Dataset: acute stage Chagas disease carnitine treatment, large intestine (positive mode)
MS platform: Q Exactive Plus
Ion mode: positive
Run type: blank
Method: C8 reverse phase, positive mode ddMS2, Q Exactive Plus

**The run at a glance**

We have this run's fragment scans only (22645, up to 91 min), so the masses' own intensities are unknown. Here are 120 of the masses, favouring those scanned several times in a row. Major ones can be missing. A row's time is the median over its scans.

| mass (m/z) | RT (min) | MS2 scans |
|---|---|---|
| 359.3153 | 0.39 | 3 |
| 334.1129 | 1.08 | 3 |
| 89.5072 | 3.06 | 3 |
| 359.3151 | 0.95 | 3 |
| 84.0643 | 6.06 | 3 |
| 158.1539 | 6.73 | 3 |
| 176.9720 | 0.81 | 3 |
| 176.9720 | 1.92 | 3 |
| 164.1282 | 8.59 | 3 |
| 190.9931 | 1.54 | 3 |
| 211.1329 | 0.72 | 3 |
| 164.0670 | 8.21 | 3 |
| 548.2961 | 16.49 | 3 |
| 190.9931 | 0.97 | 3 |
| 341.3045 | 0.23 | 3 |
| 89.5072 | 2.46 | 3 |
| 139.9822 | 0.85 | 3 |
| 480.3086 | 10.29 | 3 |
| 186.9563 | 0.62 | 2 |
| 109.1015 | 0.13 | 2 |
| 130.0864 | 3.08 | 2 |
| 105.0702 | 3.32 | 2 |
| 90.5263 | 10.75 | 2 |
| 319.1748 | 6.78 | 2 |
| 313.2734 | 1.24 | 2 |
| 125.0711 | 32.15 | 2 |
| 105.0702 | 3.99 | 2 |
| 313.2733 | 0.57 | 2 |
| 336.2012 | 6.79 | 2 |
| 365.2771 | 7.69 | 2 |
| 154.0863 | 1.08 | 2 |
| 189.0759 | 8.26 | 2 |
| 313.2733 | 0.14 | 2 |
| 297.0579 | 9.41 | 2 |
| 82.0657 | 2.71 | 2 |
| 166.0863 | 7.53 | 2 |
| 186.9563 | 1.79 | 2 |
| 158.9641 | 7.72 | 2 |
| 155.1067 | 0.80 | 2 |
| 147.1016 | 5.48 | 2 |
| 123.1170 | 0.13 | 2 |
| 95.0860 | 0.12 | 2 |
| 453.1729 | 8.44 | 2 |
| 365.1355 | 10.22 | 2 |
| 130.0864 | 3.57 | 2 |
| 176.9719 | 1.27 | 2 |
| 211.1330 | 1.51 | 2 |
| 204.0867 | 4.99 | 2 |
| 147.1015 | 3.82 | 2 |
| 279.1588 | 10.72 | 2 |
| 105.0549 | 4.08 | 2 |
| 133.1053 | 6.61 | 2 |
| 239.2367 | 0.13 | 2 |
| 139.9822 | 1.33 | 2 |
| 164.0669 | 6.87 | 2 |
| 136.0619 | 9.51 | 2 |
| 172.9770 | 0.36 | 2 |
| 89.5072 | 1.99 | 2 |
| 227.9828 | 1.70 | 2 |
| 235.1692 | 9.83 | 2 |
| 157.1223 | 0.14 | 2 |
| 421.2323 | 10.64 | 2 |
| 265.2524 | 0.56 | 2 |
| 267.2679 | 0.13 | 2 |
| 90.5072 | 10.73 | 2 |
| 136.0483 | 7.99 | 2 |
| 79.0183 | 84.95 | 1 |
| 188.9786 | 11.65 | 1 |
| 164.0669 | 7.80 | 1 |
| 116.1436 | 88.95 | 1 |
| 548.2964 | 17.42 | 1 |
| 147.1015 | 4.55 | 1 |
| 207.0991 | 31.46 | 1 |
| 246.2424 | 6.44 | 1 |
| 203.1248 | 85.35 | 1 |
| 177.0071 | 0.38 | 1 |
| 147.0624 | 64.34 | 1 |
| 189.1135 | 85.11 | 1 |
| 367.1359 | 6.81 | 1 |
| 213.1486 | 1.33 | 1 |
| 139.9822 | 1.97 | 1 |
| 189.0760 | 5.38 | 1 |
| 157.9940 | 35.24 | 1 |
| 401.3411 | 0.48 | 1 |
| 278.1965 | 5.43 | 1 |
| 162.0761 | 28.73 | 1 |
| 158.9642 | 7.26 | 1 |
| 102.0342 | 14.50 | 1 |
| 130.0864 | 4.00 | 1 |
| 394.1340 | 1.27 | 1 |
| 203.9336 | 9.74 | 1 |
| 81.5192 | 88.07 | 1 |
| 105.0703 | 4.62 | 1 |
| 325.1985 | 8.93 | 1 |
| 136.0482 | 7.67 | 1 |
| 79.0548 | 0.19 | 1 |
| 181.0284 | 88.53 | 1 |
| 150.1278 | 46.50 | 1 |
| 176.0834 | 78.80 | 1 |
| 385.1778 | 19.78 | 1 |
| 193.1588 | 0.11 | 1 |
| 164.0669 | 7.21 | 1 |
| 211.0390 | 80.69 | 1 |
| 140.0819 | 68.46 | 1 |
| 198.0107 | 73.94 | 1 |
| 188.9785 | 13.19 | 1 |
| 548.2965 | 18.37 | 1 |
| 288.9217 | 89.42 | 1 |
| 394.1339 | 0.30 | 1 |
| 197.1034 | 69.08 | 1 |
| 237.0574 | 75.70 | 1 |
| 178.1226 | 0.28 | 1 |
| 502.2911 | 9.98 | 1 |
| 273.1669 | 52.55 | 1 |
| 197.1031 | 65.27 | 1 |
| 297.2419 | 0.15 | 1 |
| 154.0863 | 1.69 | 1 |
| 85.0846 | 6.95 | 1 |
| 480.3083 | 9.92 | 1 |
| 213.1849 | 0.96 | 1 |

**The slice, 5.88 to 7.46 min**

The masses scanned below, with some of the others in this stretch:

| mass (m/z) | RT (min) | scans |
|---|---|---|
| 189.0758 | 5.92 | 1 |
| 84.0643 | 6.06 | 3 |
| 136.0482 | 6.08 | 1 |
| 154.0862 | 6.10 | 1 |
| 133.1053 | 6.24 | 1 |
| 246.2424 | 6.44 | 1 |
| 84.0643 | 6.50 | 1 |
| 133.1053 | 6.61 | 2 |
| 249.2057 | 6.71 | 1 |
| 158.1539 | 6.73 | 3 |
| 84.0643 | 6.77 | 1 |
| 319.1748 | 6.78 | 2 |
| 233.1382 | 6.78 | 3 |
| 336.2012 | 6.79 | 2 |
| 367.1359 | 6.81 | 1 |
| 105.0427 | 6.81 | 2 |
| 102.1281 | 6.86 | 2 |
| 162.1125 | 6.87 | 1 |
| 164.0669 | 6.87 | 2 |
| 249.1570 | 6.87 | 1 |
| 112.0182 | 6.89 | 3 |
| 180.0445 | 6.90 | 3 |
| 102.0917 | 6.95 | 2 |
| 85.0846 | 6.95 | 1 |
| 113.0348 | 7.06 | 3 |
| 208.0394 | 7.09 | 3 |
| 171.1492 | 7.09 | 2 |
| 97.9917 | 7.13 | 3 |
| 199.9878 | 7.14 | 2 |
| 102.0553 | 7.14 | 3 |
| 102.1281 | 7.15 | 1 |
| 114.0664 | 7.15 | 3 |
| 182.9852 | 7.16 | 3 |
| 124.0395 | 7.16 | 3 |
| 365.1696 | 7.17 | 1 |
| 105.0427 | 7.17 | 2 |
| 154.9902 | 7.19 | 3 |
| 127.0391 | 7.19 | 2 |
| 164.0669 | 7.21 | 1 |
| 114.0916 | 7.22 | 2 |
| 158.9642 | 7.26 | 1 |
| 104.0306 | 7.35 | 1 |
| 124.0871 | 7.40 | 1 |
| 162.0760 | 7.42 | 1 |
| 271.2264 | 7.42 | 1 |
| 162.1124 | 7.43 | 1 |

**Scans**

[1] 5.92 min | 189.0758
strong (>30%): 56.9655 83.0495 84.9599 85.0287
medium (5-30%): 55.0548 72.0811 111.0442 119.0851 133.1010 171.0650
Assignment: Tentative composition C8H13O5+. Estimated probability 0.65.
Peak assignments: 55.0548 C4H7+; 83.0495 C5H7O+; 85.0287 C4H5O2+; 111.0442 C6H7O2+ (loss of C2H6O3); 171.0650 C8H11O4+ (loss of H2O)

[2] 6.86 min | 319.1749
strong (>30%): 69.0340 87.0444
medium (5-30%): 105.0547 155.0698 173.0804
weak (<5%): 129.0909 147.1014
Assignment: C15H27O7+; most likely C15H26O7 as [M+H]+. No structure assigned. Estimated probability 0.79.
Peak assignments: 69.0340 C4H5O+; 87.0444 C4H7O2+; 105.0547 C4H9O3+; 147.1014 C7H15O3+; 155.0698 C8H11O3+; 173.0804 C8H13O4+
Candidates for C15H26O7 [M+H]+, with the chance of each: CC(O)CC(=O)OC(C)CC(=O)OC(C)CC(=O)OC(C)C (in silico) (18%); something else (82%)

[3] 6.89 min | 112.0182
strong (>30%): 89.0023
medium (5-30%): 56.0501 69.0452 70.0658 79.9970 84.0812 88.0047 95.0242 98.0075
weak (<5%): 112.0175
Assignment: No formula scored well. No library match.

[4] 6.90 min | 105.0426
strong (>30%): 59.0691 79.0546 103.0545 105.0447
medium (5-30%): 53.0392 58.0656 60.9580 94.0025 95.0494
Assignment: No formula scored well. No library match.

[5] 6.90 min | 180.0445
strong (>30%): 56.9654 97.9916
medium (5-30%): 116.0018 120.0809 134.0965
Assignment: Reads as calcium adduct ion (CaC6H10N3O+). Estimated probability 0.77.

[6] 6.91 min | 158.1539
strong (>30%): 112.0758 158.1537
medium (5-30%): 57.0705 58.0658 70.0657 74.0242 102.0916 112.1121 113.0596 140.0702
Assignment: Tentative composition C9H20NO+. Estimated probability 0.79.
Peak assignments: 57.0705 C4H9+; 58.0658 C3H8N+; 70.0657 C4H8N+ (loss of C5H12O); 102.0916 C5H12NO+ (loss of C4H8); 112.1121 C7H14N+ (loss of C2H6O); 158.1537 C9H20NO+ precursor

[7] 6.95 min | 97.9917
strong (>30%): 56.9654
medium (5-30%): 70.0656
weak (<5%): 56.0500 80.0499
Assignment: Likely inorganic or metal-containing ion. This scan alone may not settle the call. Estimated probability 0.78.

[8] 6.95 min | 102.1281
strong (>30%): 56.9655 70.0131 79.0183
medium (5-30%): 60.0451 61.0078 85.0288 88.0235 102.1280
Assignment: No formula scored well. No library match.

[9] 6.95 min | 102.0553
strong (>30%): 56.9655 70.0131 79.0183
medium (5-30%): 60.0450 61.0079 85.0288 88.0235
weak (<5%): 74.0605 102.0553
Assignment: Tentative composition C4H8NO2+. Much of the strong signal is not assigned to this ion.

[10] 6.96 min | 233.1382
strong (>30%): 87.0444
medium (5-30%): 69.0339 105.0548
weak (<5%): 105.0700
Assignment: C11H21O5+; most likely C11H20O5 as [M+H]+. No structure assigned. Estimated probability 0.82.
Peak assignments: 69.0339 C4H5O+; 87.0444 C4H7O2+; 105.0548 C4H9O3+
Candidates for C11H20O5 [M+H]+, with the chance of each: CC(O)CC(=O)OC(C)CC(=O)OC(C)C (in silico) (10%); something else (90%)

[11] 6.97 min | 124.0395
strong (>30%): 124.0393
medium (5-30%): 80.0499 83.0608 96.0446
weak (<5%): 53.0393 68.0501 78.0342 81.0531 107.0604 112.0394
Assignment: [M+H]+ of C6H5NO2; probably nicotinic acid, O=C(O)c1cccnc1 or a near isomer. Estimated probability 0.72. Likely class: Pyridines and derivatives.
Peak assignments: 78.0342 C5H4N+ (loss of CH2O2); 80.0499 C5H6N+ (loss of CO2); 96.0446 C5H6NO+ (loss of CO); 124.0393 C6H6NO2+ precursor
Candidates for C6H5NO2 [M+H]+, with the chance of each: nicotinic acid, O=C(O)c1cccnc1 (36%); Isonicotinic acid, O=C(O)c1ccncc1 (7%); 1,4-dihydrofuro[3,4-b]pyrrol-6-one, O=C1OCc2cc[nH]c21 (3%); something else (54%)

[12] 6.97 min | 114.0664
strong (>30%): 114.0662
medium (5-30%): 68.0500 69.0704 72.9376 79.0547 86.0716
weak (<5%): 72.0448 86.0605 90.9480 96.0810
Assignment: Composition C4H8N3O+; not identified further.

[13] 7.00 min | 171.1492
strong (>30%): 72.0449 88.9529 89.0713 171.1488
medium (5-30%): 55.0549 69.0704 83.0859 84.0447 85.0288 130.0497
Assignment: Tentatively 3-Cyclohexyl-1,1-dimethylurea, CN(C)C(=O)NC1CCCCC1 (C9H18N2O, [M+H]+). Estimated probability 0.55.
Peak assignments: 55.0549 C4H7+; 69.0704 C5H9+; 72.0449 C3H6NO+ (loss of C6H13N); 83.0859 C6H11+ (loss of C3H8N2O); 84.0447 C4H6NO+ (loss of C5H13N); 89.0713 C3H9N2O+ (loss of C6H10); 171.1488 C9H19N2O+ precursor
Candidates for C9H18N2O [M+H]+, with the chance of each: 3-Cyclohexyl-1,1-dimethylurea, CN(C)C(=O)NC1CCCCC1 (55%); something else (45%)

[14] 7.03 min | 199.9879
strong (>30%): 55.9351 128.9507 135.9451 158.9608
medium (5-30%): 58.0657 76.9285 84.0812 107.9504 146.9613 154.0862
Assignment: Likely inorganic or metal-containing ion. Estimated probability 0.80.

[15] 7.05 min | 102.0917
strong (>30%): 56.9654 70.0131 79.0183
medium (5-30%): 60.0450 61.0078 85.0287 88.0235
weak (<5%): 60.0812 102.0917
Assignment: No formula scored well. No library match.

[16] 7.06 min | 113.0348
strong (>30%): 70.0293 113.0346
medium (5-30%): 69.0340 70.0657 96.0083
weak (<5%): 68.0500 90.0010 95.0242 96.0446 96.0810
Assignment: Likely Uracil, O=c1cc[nH]c(=O)[nH]1 (C4H4N2O2, [M+H]+). Estimated probability 0.79.
Peak assignments: 70.0293 C3H4NO+ (loss of HNCO); 95.0242 C4H3N2O+ (loss of H2O); 96.0083 C4H2NO2+ (loss of NH3); 113.0346 C4H5N2O2+ precursor
Candidates for C4H4N2O2 [M+H]+, with the chance of each: Uracil, O=c1cc[nH]c(=O)[nH]1 (79%); something else (21%)

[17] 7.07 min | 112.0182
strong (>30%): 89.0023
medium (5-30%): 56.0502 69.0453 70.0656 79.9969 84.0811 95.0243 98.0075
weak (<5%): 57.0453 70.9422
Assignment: No formula scored well. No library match.

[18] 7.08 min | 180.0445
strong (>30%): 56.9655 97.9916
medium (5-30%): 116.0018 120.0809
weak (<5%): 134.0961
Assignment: Reads as calcium adduct ion (CaC6H10N3O+). Estimated probability 0.77.

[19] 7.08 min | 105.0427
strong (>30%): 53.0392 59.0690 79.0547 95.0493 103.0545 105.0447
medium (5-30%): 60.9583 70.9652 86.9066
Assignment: No formula scored well. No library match.

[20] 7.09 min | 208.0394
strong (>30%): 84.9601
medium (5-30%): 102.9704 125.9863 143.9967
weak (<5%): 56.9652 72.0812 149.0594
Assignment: Likely inorganic or metal-containing ion. Estimated probability 0.80.

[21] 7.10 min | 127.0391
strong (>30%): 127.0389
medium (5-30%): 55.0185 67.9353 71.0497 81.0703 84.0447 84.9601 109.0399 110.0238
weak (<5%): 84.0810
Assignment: No formula scored well. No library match.

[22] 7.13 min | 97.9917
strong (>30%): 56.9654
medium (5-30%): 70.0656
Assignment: Likely inorganic or metal-containing ion. This scan alone may not settle the call. Estimated probability 0.78.

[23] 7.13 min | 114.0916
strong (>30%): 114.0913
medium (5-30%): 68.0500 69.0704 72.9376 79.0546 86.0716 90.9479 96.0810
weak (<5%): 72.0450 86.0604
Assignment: Tentatively Caprolactam, OC1=NCCCCC1 (C6H11NO, [M+H]+). Estimated probability 0.68.
Peak assignments: 68.0500 C4H6N+ (loss of C2H6O); 69.0704 C5H9+ (loss of CH3NO); 72.0450 C3H6NO+ (loss of C3H6); 79.0546 C6H7+ (loss of H2O + NH3); 86.0604 C4H8NO+ (loss of C2H4); 96.0810 C6H10N+ (loss of H2O); 114.0913 C6H12NO+ precursor
Candidates, with the chance of each: Caprolactam, OC1=NCCCCC1 as [M+H]+ (68%); Aminocaproic acid, NCCCCCC(=O)O as [M+H-H2O]+ (4%); something else (28%)

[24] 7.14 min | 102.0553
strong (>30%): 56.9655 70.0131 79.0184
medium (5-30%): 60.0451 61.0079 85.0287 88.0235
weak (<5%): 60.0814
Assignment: Tentative composition C4H8NO2+. Much of the strong signal is not assigned to this ion.

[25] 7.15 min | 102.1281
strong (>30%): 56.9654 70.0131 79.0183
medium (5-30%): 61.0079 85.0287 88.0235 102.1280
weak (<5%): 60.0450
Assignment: No formula scored well. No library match.

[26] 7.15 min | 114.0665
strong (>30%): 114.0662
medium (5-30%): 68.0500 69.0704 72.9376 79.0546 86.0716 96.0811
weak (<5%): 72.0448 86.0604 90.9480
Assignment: Composition C4H8N3O+; not identified further. This scan alone may not settle the call.

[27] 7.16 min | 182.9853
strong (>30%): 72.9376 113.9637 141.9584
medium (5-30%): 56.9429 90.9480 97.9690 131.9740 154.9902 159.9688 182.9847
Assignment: Likely inorganic or metal-containing ion. Estimated probability 0.80.

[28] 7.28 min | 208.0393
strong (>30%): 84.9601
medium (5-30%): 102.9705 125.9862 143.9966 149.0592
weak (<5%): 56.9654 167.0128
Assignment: Likely inorganic or metal-containing ion. Estimated probability 0.80.

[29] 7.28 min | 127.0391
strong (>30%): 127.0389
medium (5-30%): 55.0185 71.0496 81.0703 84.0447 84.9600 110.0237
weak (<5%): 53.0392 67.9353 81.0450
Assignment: Losses from the precursor: C2H2O3 to 53.0392. Low-mass fragments fit 81.0450 C4H5N2+, 71.0496 C4H7O+. No formula scored well. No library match.

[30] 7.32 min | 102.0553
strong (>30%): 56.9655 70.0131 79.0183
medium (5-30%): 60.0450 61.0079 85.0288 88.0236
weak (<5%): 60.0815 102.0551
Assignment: Tentative composition C4H8NO2+. Much of the strong signal is not assigned to this ion.

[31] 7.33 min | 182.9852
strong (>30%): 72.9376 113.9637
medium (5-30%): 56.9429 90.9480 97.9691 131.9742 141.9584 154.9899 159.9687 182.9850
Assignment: Likely inorganic or metal-containing ion. Estimated probability 0.80.

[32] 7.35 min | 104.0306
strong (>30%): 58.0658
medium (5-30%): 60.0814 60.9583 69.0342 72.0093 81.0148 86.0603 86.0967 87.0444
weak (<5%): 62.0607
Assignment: No formula scored well. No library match.

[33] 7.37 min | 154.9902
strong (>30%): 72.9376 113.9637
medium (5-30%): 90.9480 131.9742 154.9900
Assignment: Likely inorganic or metal-containing ion. Estimated probability 0.80.

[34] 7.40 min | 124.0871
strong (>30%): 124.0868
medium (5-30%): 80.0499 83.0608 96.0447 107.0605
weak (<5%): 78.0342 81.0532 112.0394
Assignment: Composition C6H10N3+; not identified further. Estimated probability 1.00.
Peak assignments: 78.0342 C5H4N+ (loss of CH6N2); 80.0499 C5H6N+ (loss of CH4N2); 83.0608 C4H7N2+ (loss of C2H3N); 107.0605 C6H7N2+ (loss of NH3); 124.0868 C6H10N3+ precursor

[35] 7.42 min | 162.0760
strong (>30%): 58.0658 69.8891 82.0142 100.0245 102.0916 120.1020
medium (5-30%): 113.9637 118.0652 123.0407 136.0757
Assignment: Tentative composition C6H12NO4+. Another ion of the same compound would help confirm this. Much of the strong signal is not assigned to this ion.

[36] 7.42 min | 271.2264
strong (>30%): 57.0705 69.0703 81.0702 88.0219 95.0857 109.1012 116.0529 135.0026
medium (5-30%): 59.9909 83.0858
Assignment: Tentative composition C16H31O3+. The call may need more than this one scan. Estimated probability 0.84.
Peak assignments: 57.0705 C4H9+; 69.0703 C5H9+; 81.0702 C6H9+; 83.0858 C6H11+; 95.0857 C7H11+; 109.1012 C8H13+

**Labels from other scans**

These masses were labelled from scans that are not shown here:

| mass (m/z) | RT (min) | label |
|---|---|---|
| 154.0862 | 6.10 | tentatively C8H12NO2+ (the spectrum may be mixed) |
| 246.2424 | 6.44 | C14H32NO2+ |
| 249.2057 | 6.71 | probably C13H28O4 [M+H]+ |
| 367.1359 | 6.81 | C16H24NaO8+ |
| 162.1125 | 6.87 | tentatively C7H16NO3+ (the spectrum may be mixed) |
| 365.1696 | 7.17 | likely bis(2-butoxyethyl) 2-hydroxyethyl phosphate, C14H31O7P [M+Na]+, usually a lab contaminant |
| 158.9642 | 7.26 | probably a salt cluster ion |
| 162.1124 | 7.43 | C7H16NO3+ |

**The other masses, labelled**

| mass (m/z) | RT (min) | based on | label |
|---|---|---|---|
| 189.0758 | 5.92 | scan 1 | tentatively C8H13O5+ |
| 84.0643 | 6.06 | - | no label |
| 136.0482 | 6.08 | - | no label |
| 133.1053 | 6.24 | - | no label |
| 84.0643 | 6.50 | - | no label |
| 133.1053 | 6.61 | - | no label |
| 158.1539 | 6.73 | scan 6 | tentatively C9H20NO+ |
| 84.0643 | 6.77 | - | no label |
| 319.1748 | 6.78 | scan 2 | probably C15H26O7 [M+H]+ |
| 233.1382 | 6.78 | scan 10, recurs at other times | probably C11H20O5 [M+H]+ (perhaps background, or a peak's tail) |
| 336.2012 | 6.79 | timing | probably [M+NH4]+ of the molecule that gives 319.1748 (C15H26O7) |
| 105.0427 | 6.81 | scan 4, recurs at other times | no label (perhaps background, or a peak's tail) |
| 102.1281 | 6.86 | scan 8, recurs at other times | no label (perhaps background, or a peak's tail) |
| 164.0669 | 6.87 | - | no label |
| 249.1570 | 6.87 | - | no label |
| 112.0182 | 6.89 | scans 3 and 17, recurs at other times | no label (perhaps background, or a peak's tail) |
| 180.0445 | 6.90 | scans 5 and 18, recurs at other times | probably a calcium adduct ion (perhaps background, or a peak's tail) |
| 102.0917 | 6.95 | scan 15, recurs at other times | no label (perhaps background, or a peak's tail) |
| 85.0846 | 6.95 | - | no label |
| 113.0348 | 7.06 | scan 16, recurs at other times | likely Uracil, C4H4N2O2 [M+H]+ (perhaps background, or a peak's tail) |
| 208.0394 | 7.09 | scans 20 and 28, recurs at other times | probably an inorganic or metal-containing ion (perhaps background, or a peak's tail) |
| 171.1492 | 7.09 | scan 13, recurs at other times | tentatively 3-Cyclohexyl-1,1-dimethylurea, C9H18N2O [M+H]+ (perhaps background, or a peak's tail) |
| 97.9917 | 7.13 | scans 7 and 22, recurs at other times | probably an inorganic or metal-containing ion (perhaps background, or a peak's tail) |
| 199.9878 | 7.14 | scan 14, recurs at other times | probably an inorganic or metal-containing ion (perhaps background, or a peak's tail) |
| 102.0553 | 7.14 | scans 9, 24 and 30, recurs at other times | tentatively C4H8NO2+ (the spectrum may be mixed) (perhaps background, or a peak's tail) |
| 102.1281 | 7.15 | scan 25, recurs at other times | no label (perhaps background, or a peak's tail) |
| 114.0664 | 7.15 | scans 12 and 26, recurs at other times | probably C4H8N3O+ (perhaps background, or a peak's tail) |
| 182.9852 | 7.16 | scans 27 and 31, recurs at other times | probably an inorganic or metal-containing ion (perhaps background, or a peak's tail) |
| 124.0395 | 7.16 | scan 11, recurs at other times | likely nicotinic acid or an isomer, C6H5NO2 [M+H]+ (perhaps background, or a peak's tail) |
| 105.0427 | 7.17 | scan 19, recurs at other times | no label (perhaps background, or a peak's tail) |
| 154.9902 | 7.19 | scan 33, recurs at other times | probably an inorganic or metal-containing ion (perhaps background, or a peak's tail) |
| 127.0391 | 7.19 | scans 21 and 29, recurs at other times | no label (perhaps background, or a peak's tail) |
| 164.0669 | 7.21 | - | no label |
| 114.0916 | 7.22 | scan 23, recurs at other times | tentatively Caprolactam, C6H11NO [M+H]+, usually a lab contaminant (perhaps background, or a peak's tail) |
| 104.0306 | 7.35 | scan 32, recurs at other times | no label (perhaps background, or a peak's tail) |
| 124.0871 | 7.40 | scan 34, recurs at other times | C6H10N3+ (perhaps background, or a peak's tail) |
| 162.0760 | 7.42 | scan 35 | tentatively C6H12NO4+ (the spectrum may be mixed) |
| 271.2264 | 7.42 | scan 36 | tentatively C16H31O3+ |

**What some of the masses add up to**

- At 6.78 min, 2 masses probably come from one molecule, C15H26O7: 319.1748 [M+H]+ and 336.2012 [M+NH4]+.